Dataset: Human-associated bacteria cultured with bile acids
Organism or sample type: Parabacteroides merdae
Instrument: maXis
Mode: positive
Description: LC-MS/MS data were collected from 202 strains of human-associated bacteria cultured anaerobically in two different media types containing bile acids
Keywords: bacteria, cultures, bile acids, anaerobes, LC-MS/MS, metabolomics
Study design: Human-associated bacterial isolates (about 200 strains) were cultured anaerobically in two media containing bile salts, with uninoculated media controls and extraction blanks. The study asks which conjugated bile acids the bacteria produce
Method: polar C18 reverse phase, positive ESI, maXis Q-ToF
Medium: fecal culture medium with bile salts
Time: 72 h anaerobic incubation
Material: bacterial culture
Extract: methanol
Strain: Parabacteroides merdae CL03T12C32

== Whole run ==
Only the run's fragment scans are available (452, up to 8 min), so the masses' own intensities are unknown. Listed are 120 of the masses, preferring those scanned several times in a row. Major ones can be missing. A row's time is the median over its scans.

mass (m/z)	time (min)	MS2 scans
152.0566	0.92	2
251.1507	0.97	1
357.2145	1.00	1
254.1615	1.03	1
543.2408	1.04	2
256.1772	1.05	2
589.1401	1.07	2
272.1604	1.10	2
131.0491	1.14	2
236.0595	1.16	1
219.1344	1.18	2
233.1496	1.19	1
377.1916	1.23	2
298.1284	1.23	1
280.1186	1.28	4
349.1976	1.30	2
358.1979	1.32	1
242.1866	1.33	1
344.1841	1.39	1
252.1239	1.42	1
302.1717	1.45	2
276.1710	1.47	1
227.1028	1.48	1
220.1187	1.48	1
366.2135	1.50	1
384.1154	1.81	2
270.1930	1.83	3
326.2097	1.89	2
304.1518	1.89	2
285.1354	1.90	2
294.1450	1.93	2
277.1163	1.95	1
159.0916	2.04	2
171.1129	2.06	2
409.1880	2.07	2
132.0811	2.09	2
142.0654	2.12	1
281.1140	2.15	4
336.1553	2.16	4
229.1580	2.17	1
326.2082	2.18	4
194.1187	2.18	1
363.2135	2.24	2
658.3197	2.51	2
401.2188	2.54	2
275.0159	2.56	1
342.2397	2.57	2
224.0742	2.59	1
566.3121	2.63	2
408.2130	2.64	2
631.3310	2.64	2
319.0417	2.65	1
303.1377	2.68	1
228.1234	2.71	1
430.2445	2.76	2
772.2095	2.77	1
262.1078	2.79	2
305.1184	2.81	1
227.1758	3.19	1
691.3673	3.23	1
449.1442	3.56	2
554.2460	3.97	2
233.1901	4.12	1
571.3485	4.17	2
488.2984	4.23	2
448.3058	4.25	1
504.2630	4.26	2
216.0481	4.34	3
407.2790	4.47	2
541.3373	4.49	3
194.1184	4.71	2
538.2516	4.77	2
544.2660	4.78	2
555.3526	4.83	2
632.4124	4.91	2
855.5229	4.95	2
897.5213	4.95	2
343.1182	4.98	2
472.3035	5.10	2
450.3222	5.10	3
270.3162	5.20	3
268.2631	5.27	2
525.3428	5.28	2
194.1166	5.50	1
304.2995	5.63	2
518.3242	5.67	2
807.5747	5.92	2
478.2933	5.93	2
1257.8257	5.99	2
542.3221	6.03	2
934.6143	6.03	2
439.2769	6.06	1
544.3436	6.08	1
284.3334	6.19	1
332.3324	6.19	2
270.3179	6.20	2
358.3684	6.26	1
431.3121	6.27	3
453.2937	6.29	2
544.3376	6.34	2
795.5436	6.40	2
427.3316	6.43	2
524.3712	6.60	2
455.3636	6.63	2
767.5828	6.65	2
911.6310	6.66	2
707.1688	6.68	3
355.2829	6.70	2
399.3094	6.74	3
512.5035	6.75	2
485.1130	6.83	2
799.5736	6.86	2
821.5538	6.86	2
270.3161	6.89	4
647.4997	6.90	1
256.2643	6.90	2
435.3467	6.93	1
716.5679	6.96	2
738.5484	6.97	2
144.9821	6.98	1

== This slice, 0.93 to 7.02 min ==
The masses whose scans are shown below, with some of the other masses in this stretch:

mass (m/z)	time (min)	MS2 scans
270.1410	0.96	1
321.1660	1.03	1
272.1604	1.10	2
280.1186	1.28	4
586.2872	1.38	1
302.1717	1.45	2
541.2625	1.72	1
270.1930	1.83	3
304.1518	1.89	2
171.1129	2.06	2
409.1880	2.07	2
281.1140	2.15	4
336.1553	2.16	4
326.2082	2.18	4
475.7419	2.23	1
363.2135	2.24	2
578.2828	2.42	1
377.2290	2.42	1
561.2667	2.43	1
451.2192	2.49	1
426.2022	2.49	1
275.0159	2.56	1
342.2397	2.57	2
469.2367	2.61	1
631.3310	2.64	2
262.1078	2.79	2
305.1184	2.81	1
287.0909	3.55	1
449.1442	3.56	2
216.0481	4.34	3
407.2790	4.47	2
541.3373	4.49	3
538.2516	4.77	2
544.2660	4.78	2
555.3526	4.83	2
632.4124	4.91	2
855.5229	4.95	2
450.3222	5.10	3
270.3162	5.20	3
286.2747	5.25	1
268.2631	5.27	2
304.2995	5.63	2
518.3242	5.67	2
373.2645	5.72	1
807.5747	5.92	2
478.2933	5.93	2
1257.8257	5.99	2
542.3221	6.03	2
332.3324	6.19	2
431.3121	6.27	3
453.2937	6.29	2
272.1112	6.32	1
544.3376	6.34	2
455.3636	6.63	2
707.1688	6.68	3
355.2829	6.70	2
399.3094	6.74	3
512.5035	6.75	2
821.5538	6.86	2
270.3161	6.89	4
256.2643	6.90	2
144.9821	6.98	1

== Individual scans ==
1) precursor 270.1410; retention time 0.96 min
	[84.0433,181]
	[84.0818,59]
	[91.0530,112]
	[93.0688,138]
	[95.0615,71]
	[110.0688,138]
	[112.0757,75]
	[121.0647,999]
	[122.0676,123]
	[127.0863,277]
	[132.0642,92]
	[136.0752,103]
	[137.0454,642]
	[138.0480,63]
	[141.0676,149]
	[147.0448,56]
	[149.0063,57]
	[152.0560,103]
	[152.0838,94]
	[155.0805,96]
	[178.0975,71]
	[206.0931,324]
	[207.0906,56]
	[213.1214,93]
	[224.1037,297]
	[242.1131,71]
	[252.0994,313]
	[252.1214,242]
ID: Fragments with one fitting formula: 127.0863 C6H11N2O+, 112.0757 C6H10NO+.

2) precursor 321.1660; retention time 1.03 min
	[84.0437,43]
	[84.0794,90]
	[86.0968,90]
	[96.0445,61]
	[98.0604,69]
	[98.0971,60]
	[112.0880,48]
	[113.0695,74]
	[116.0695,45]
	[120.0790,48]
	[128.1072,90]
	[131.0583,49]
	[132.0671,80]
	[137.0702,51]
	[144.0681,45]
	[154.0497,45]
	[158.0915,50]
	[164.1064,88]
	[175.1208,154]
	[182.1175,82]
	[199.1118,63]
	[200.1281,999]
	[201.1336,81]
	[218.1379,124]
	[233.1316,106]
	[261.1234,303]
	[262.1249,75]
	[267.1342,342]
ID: Tentative composition C13H25N2O7+. This spectrum alone may not be enough to confirm it.
Peak assignments: m/z 267.1342 C13H19N2O4+ (loss of 3 H2O); m/z 218.1379 C10H20NO4+; m/z 200.1281 C10H18NO3+; m/z 182.1175 C10H16NO2+; m/z 164.1064 C10H14NO+; m/z 154.0497 C7H8NO3+; m/z 137.0702 C7H9N2O+; m/z 128.1072 C7H14NO+; m/z 98.0971 C6H12N+; m/z 98.0604 C5H8NO+; m/z 96.0445 C5H6NO+; m/z 86.0968 C5H12N+; m/z 84.0437 C4H6NO+

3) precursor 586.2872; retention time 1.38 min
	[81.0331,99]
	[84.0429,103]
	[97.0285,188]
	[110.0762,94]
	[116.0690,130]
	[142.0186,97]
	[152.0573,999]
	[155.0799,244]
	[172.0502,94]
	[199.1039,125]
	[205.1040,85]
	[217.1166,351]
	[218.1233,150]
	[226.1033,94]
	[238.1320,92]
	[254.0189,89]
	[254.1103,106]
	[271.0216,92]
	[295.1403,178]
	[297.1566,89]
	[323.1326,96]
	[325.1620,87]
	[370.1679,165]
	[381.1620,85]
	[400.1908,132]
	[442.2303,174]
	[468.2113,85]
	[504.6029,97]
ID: Fragments with one fitting formula: 97.0285 C5H5O2+, 81.0331 C5H5O+.

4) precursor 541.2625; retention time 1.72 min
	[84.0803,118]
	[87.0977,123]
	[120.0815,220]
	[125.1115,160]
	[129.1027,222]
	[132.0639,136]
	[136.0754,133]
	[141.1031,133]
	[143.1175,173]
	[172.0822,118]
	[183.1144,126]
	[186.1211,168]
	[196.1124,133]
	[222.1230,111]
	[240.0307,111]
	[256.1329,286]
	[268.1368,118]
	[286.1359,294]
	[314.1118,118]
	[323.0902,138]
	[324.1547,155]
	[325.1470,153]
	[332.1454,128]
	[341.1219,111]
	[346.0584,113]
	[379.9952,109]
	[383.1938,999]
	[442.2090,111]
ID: Tentative composition C23H37N6O9+. This spectrum alone may not be enough to confirm it.
Peak assignments: m/z 442.2090 C22H28N5O5+; m/z 341.1219 C16H21O8+; m/z 332.1454 C13H22N3O7+; m/z 325.1470 C9H21N6O7+; m/z 324.1547 C15H22N3O5+; m/z 314.1118 C13H18N2O7+•; m/z 286.1359 C7H20N5O7+; m/z 256.1329 C16H18NO2+; m/z 222.1230 C11H16N3O2+; m/z 196.1124 C14H14N+; m/z 172.0822 C5H10N5O2+; m/z 143.1175 C7H15N2O+; m/z 141.1031 C7H13N2O+; m/z 136.0754 C8H10NO+; m/z 129.1027 C6H13N2O+; m/z 120.0815 C8H10N+; m/z 84.0803 C5H10N+

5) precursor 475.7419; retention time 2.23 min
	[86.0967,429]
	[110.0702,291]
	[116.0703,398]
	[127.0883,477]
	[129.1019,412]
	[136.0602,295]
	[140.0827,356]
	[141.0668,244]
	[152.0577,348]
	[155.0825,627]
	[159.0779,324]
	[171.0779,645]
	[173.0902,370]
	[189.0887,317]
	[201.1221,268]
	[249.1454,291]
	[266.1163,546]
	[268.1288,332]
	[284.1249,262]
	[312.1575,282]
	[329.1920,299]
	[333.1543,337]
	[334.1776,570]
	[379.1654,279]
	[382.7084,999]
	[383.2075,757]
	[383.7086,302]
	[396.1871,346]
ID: Fragments with one fitting formula: 129.1019 C6H13N2O+, 116.0703 C5H10NO2+, 86.0967 C5H12N+. Commonly read as 86.0967 (leucine or isoleucine immonium), though other structures fit.

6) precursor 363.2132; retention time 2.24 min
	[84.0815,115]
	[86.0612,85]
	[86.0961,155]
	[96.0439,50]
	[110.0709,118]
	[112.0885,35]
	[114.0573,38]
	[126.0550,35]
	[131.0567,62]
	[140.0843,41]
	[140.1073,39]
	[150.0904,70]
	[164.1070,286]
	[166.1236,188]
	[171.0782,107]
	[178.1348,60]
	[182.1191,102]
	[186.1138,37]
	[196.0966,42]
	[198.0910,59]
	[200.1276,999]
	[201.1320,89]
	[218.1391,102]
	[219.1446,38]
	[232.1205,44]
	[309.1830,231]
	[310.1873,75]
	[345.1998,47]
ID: Tentative composition C16H31N2O7+.
Structure candidates for C16H30N2O7 [M+H]+, most likely first: CC(C)C(NC(=O)C(NCC1(O)OCCC(O)C1O)C(C)C)C(=O)O (in silico) (0.17); other (0.83)
Peak assignments: m/z 218.1391 C10H20NO4+; m/z 200.1276 C10H18NO3+; m/z 198.0910 C13H12NO+; m/z 196.0966 C10H14NO3+; m/z 164.1070 C10H14NO+; m/z 150.0904 C9H12NO+; m/z 96.0439 C5H6NO+; m/z 86.0961 C5H12N+; m/z 84.0815 C5H10N+

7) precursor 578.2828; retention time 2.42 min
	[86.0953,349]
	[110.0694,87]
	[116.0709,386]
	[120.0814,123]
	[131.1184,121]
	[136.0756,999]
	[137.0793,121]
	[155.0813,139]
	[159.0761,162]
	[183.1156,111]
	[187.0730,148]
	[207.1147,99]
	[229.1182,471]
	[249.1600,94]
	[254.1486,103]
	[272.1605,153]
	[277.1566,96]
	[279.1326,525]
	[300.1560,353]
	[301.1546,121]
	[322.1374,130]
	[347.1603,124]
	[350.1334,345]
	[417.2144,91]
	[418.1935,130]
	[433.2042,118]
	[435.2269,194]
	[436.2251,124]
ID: [M+H]+ of C27H39N5O9; a weak lead is CC(C)CC(NC(=O)C(CC(=O)O)NC(=O)C(N)Cc1ccc(O)cc1)C(=O)NC(C)C(=O)N1CCCC1C(=O)O or something close to it. Class: Polypeptides.
Peak assignments: m/z 435.2269 C26H31N2O4+; m/z 433.2042 C18H31N3O9+•; m/z 418.1935 C16H28N5O8+; m/z 350.1334 C16H20N3O6+; m/z 347.1603 C18H23N2O5+; m/z 301.1546 C17H21N2O3+; m/z 300.1560 C13H22N3O5+; m/z 279.1326 C12H17N5O3+•; m/z 272.1605 C12H22N3O4+; m/z 249.1600 C14H21N2O2+; m/z 229.1182 C10H17N2O4+; m/z 187.0730 C10H9N3O+•; m/z 159.0761 C6H11N2O3+; m/z 155.0813 C7H11N2O2+; m/z 136.0756 C8H10NO+; m/z 131.1184 C6H15N2O+; m/z 120.0814 C8H10N+; m/z 116.0709 C5H10NO2+

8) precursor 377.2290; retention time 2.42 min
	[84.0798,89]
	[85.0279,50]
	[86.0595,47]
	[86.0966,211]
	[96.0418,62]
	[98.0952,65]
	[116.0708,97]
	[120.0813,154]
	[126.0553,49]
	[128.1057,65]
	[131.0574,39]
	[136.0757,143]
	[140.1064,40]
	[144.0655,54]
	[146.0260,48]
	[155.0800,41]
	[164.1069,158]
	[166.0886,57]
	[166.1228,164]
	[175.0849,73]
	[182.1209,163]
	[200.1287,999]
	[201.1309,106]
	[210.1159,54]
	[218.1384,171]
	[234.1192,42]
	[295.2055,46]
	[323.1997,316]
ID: Ion C17H33N2O7+, likely [M+H]+ of C17H32N2O7; structure open.
Peak assignments: m/z 218.1384 C10H20NO4+; m/z 200.1287 C10H18NO3+; m/z 166.1228 C10H16NO+; m/z 164.1069 C10H14NO+; m/z 144.0655 C6H10NO3+; m/z 140.1064 C8H14NO+; m/z 136.0757 C8H10NO+; m/z 126.0553 C6H8NO2+; m/z 120.0813 C8H10N+; m/z 116.0708 C5H10NO2+; m/z 86.0966 C5H12N+; m/z 86.0595 C4H8NO+; m/z 85.0279 C4H5O2+; m/z 84.0798 C5H10N+

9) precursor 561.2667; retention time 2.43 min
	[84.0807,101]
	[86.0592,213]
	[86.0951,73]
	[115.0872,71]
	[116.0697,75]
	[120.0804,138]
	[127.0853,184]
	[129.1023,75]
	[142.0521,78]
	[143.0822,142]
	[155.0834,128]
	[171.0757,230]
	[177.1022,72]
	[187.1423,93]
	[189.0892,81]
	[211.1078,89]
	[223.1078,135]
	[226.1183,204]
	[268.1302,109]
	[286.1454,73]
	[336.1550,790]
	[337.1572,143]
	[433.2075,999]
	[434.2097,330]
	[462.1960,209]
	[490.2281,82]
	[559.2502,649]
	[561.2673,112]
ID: Fragments with one fitting formula: 171.0757 C7H11N2O3+, 129.1023 C6H13N2O+, 120.0804 C8H10N+, 84.0807 C5H10N+.

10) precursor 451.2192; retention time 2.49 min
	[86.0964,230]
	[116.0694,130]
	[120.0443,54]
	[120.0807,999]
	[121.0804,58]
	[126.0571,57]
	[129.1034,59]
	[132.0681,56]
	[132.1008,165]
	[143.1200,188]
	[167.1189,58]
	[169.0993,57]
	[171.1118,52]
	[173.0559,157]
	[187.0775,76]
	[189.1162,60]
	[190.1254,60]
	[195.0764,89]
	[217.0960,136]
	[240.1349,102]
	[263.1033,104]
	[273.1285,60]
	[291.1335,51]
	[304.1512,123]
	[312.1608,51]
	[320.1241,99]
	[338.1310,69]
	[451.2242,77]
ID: Ion C21H31N4O7+, likely [M+H]+ of C21H30N4O7; structure open.
Peak assignments: m/z 320.1241 C15H18N3O5+; m/z 291.1335 C15H19N2O4+; m/z 263.1033 C13H15N2O4+; m/z 240.1349 C11H18N3O3+; m/z 195.0764 C9H11N2O3+; m/z 173.0559 C6H9N2O4+; m/z 171.1118 C8H15N2O2+; m/z 120.0807 C8H10N+; m/z 120.0443 C7H6NO+; m/z 86.0964 C5H12N+

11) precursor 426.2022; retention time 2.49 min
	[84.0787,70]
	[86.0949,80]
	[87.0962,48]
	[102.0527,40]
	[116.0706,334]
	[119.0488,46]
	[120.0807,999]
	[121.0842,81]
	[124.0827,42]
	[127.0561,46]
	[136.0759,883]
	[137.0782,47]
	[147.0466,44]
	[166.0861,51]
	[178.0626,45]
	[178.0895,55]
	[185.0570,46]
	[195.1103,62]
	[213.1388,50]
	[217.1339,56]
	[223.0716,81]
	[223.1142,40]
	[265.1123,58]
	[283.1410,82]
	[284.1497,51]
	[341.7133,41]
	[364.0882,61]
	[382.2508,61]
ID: [M+H]+ of C23H27N3O5; probably Phe-Tyr-Pro, NC(Cc1ccccc1)C(=O)NC(Cc1ccc(O)cc1)C(=O)N1CCCC1C(=O)O or a near isomer.
Peak assignments: m/z 284.1497 C14H22NO5+; m/z 223.0716 C10H11N2O4+; m/z 217.1339 C13H17N2O+; m/z 213.1388 C14H17N2+; m/z 166.0861 C9H12NO2+; m/z 136.0759 C8H10NO+; m/z 120.0807 C8H10N+; m/z 119.0488 C8H7O+; m/z 116.0706 C5H10NO2+

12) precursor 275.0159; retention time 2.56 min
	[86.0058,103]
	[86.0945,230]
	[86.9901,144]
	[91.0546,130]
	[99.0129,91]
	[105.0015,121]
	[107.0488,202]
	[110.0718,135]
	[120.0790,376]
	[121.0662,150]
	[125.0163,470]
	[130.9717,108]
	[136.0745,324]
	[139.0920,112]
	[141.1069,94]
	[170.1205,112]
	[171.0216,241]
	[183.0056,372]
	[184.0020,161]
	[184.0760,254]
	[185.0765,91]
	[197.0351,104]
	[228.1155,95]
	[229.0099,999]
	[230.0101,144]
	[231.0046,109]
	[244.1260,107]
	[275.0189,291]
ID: Tentative composition C9H11N2O4S2+. This scan alone may not settle the call.

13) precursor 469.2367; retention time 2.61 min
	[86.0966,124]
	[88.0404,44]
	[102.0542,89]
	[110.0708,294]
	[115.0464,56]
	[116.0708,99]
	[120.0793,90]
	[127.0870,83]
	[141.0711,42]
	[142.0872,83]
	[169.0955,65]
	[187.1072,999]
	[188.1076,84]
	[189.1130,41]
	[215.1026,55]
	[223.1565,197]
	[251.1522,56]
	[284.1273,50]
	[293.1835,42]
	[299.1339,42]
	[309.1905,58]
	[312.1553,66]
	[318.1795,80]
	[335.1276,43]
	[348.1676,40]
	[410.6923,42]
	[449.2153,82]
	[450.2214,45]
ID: Fragments with one fitting formula: 127.0870 C6H11N2O+, 116.0708 C5H10NO2+, 110.0708 C5H8N3+, 102.0542 C4H8NO2+, 86.0966 C5H12N+. Commonly read as 110.0708 (histidine immonium), though other structures fit.

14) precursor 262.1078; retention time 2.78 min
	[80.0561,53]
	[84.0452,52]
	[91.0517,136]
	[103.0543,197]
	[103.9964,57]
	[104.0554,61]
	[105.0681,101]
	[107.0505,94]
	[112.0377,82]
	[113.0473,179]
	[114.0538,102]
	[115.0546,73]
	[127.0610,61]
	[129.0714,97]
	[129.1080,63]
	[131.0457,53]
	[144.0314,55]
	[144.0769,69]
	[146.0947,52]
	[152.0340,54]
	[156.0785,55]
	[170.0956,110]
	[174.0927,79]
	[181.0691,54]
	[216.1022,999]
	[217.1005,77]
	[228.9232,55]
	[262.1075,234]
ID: Ion formula C14H16NO4+; adduct and structure open. This scan alone may not settle the call.
Peak assignments: m/z 262.1075 C14H16NO4+ precursor; m/z 216.1022 C13H14NO2+ (loss of CH2O2); m/z 170.0956 C12H12N+ (loss of C2H4O4); m/z 152.0340 C7H6NO3+; m/z 115.0546 C9H7+; m/z 103.0543 C8H7+; m/z 84.0452 C4H6NO+

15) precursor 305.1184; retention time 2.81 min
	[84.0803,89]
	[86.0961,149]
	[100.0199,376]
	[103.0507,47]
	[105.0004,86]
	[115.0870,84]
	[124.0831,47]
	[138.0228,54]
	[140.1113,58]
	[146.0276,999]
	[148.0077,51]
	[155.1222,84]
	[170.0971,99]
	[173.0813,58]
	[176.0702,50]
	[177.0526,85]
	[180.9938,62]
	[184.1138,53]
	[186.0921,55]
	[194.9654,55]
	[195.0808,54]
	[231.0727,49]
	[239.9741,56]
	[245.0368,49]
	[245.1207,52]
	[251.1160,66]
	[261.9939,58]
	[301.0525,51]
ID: Fragments with one fitting formula: 115.0870 C5H11N2O+, 86.0961 C5H12N+, 84.0803 C5H10N+.

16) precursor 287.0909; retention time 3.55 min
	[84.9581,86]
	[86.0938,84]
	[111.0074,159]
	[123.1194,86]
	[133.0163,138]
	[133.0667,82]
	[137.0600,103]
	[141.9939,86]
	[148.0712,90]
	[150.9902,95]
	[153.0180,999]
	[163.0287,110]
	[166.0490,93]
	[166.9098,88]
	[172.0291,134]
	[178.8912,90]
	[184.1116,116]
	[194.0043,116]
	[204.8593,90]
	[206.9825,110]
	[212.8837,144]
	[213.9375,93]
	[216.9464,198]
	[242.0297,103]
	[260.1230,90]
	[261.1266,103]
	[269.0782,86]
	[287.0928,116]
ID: Tentative composition C16H15O5+. Possibly formed in the source.

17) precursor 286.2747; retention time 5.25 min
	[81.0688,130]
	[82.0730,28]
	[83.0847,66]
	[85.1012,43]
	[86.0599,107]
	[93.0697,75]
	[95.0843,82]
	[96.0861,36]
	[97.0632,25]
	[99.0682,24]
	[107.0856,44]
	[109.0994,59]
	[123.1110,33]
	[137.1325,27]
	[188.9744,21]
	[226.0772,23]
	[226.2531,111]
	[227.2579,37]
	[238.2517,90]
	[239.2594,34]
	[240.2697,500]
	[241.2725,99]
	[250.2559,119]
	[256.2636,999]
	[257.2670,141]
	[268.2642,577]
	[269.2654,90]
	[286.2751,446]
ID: Ion C17H36NO2+, likely [M+H]+ of C17H35NO2; structure open.
Structure candidates for C17H35NO2 [M+H]+, most likely first: 3-dehydro-15-methylhexadecasphinganine, CC(C)CCCCCCCCCCCC(=O)C(N)CO (0.15); 2-amino-1-hydroxyheptadecan-3-one, CCCCCCCCCCCCCCC(=O)C(N)CO (0.07); other (0.78)
Peak assignments: m/z 286.2751 C17H36NO2+ precursor; m/z 268.2642 C17H34NO+ (loss of H2O); m/z 256.2636 C16H34NO+ (loss of CH2O); m/z 226.2531 C15H32N+ (loss of C2H4O2); m/z 107.0856 C8H11+; m/z 93.0697 C7H9+; m/z 86.0599 C4H8NO+; m/z 85.1012 C6H13+; m/z 83.0847 C6H11+; m/z 81.0688 C6H9+

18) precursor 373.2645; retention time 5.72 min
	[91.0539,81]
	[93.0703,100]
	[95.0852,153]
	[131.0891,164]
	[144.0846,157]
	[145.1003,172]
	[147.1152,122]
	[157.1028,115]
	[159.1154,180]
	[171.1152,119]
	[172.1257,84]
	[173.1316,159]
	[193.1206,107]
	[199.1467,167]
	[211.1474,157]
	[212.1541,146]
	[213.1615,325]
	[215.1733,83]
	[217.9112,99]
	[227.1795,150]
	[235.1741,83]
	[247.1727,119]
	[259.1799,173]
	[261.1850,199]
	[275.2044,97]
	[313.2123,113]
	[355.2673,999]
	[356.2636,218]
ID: Fragments with one fitting formula: 95.0852 C7H11+, 93.0703 C7H9+, 91.0539 C7H7+.

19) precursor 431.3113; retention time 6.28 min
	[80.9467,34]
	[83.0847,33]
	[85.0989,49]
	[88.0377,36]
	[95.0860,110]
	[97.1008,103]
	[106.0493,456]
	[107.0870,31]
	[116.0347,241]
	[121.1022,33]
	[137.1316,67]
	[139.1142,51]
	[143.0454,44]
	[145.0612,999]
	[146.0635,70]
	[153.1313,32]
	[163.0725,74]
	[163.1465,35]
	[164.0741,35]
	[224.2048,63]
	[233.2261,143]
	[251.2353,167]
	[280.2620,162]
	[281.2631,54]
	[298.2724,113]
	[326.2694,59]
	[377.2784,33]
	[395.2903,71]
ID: [M+H]+ of C22H42N2O6; a weak lead is N-3-hydroxy-13-methyl-hexadecanoyl glycyl-serine, CC(C)CCCCCCCCCCCC(O)CC(=O)NCC(=O)NC(CO)C(=O)O or something close to it.
Peak assignments: m/z 395.2903 C22H39N2O4+ (loss of 2 H2O); m/z 326.2694 C19H36NO3+; m/z 233.2261 C17H29+; m/z 145.0612 C5H9N2O3+; m/z 143.0454 C5H7N2O3+; m/z 137.1316 C10H17+; m/z 116.0347 C4H6NO3+; m/z 106.0493 C3H8NO3+; m/z 97.1008 C7H13+; m/z 95.0860 C7H11+

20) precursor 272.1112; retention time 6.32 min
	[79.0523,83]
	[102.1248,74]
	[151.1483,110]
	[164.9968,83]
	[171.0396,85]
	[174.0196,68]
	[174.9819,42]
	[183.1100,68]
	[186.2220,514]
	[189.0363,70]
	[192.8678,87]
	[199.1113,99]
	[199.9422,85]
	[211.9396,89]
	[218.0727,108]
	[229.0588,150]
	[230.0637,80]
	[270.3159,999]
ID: Unknown.

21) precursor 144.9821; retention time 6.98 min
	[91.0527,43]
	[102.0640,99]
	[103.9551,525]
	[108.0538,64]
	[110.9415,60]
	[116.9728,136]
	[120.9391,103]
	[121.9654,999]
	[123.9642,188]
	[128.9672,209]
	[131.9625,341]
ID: Likely inorganic or metal-containing ion.

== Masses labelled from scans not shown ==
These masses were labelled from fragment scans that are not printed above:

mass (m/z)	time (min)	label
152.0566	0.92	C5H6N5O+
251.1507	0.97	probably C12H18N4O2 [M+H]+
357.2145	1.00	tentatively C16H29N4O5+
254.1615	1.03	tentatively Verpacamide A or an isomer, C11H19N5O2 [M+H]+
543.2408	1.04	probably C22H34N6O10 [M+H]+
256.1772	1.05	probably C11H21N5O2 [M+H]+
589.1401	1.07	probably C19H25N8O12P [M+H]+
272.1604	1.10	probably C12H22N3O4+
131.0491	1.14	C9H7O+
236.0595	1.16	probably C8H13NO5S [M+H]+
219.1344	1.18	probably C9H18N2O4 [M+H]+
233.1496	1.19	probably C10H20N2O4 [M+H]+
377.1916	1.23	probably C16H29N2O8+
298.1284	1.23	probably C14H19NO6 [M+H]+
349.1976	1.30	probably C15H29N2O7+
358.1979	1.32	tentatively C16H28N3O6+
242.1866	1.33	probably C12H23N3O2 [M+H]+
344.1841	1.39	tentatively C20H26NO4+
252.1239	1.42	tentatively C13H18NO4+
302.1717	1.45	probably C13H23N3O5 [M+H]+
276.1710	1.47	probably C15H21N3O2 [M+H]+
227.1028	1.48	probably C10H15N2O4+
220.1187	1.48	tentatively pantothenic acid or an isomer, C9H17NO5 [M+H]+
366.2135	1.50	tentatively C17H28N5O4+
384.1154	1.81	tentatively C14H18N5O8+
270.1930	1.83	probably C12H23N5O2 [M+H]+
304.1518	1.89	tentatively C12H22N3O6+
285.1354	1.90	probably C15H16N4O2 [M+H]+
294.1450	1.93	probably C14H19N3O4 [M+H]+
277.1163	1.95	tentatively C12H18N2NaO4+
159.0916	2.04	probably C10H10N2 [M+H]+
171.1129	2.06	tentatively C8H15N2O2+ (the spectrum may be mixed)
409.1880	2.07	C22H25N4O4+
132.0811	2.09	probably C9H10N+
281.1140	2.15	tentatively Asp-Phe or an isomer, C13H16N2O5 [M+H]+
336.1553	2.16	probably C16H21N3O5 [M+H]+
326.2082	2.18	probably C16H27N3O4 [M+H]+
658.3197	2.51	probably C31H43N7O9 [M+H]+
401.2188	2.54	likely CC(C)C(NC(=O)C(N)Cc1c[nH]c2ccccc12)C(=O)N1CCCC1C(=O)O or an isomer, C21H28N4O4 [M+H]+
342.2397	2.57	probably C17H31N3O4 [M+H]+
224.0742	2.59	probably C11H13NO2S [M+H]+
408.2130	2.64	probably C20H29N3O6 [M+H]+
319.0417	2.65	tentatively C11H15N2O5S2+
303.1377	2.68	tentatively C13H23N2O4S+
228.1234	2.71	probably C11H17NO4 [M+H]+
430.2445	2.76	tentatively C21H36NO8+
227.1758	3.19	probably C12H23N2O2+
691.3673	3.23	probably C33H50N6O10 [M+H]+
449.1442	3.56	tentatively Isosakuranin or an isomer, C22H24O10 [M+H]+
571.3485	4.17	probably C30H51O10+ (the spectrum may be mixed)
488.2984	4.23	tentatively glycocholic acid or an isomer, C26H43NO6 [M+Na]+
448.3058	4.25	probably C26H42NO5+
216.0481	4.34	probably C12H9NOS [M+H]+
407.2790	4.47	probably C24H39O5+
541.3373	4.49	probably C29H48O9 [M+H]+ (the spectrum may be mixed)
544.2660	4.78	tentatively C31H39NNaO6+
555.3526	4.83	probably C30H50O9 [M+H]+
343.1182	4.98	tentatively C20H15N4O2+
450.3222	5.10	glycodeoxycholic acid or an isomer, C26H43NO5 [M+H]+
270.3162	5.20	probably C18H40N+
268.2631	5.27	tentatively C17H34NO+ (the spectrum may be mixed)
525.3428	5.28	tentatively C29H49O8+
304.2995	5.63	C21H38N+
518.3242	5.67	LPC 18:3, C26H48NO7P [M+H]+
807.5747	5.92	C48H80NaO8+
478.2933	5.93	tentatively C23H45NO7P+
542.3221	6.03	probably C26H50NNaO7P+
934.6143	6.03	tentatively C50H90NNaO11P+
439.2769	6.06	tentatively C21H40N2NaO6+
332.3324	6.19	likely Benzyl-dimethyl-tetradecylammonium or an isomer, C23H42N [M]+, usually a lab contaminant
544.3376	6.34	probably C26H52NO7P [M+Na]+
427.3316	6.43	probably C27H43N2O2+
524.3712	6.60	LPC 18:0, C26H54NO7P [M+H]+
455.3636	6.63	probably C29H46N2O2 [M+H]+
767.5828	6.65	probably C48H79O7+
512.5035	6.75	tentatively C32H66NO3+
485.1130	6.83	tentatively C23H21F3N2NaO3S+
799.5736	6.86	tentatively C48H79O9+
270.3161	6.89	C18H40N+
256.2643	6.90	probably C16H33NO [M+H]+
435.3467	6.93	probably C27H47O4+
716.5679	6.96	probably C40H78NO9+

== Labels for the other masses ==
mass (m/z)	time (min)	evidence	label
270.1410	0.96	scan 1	unknown
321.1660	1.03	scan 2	tentatively C13H25N2O7+
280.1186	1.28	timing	probably [M+H-H2O]+ of the molecule that gives 298.1284 (C14H19NO6)
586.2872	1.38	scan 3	unknown
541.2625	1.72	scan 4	tentatively C23H37N6O9+
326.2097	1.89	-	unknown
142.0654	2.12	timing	probably [M+H-NH3]+ of the molecule that gives 159.0916 (C10H10N2)
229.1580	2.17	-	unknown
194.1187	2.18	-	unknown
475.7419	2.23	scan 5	unknown
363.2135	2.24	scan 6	tentatively C16H31N2O7+
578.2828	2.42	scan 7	tentatively CC(C)CC(NC(=O)C(CC(=O)O)NC(=O)C(N)Cc1ccc(O)cc1)C(=O)NC(C)C(=O)N1CCCC1C(=O)O or an isomer, C27H39N5O9 [M+H]+
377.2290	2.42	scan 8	probably C17H32N2O7 [M+H]+
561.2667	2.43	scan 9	unknown
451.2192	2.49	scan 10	probably C21H30N4O7 [M+H]+
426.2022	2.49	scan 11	likely Phe-Tyr-Pro or an isomer, C23H27N3O5 [M+H]+
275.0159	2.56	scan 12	tentatively C9H11N2O4S2+
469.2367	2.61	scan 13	unknown
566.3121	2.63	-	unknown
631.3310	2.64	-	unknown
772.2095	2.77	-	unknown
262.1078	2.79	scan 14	probably C14H16NO4+
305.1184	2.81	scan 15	unknown
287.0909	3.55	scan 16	tentatively C16H15O5+
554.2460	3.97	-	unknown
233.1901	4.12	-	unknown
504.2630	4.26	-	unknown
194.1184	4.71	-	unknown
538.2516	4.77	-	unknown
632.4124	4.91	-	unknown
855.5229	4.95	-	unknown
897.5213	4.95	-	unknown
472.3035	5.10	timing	probably [M+Na]+ of the molecule that gives 450.3222 (glycodeoxycholic acid or an isomer)
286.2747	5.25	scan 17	probably C17H35NO2 [M+H]+
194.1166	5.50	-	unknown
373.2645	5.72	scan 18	unknown
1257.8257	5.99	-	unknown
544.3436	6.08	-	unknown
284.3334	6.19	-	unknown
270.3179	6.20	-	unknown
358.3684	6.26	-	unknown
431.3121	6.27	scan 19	tentatively N-3-hydroxy-13-methyl-hexadecanoyl glycyl-serine or an isomer, C22H42N2O6 [M+H]+
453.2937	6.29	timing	probably [M+Na]+ of the molecule that gives 431.3121 (C22H42N2O6)
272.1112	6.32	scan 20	unknown
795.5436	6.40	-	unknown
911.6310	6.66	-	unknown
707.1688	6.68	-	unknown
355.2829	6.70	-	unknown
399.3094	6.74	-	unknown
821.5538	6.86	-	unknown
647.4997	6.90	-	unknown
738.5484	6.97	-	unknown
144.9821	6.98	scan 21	probably an inorganic or metal-containing ion

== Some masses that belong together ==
- At 1.23 min, 2 masses probably come from one molecule, C14H19NO6: 298.1284 [M+H]+ and 280.1186 [M+H-H2O]+.
- At 2.04 min, 2 masses probably come from one molecule, C10H10N2: 159.0916 [M+H]+ and 142.0654 [M+H-NH3]+.
- At 5.10 min, 2 masses probably come from one molecule, glycodeoxycholic acid or an isomer (C26H43NO5): 450.3222 [M+H]+ and 472.3035 [M+Na]+.
- At 6.27 min, 2 masses probably come from one molecule, tentatively N-3-hydroxy-13-methyl-hexadecanoyl glycyl-serine or an isomer (C22H42N2O6): 431.3121 [M+H]+ and 453.2937 [M+Na]+.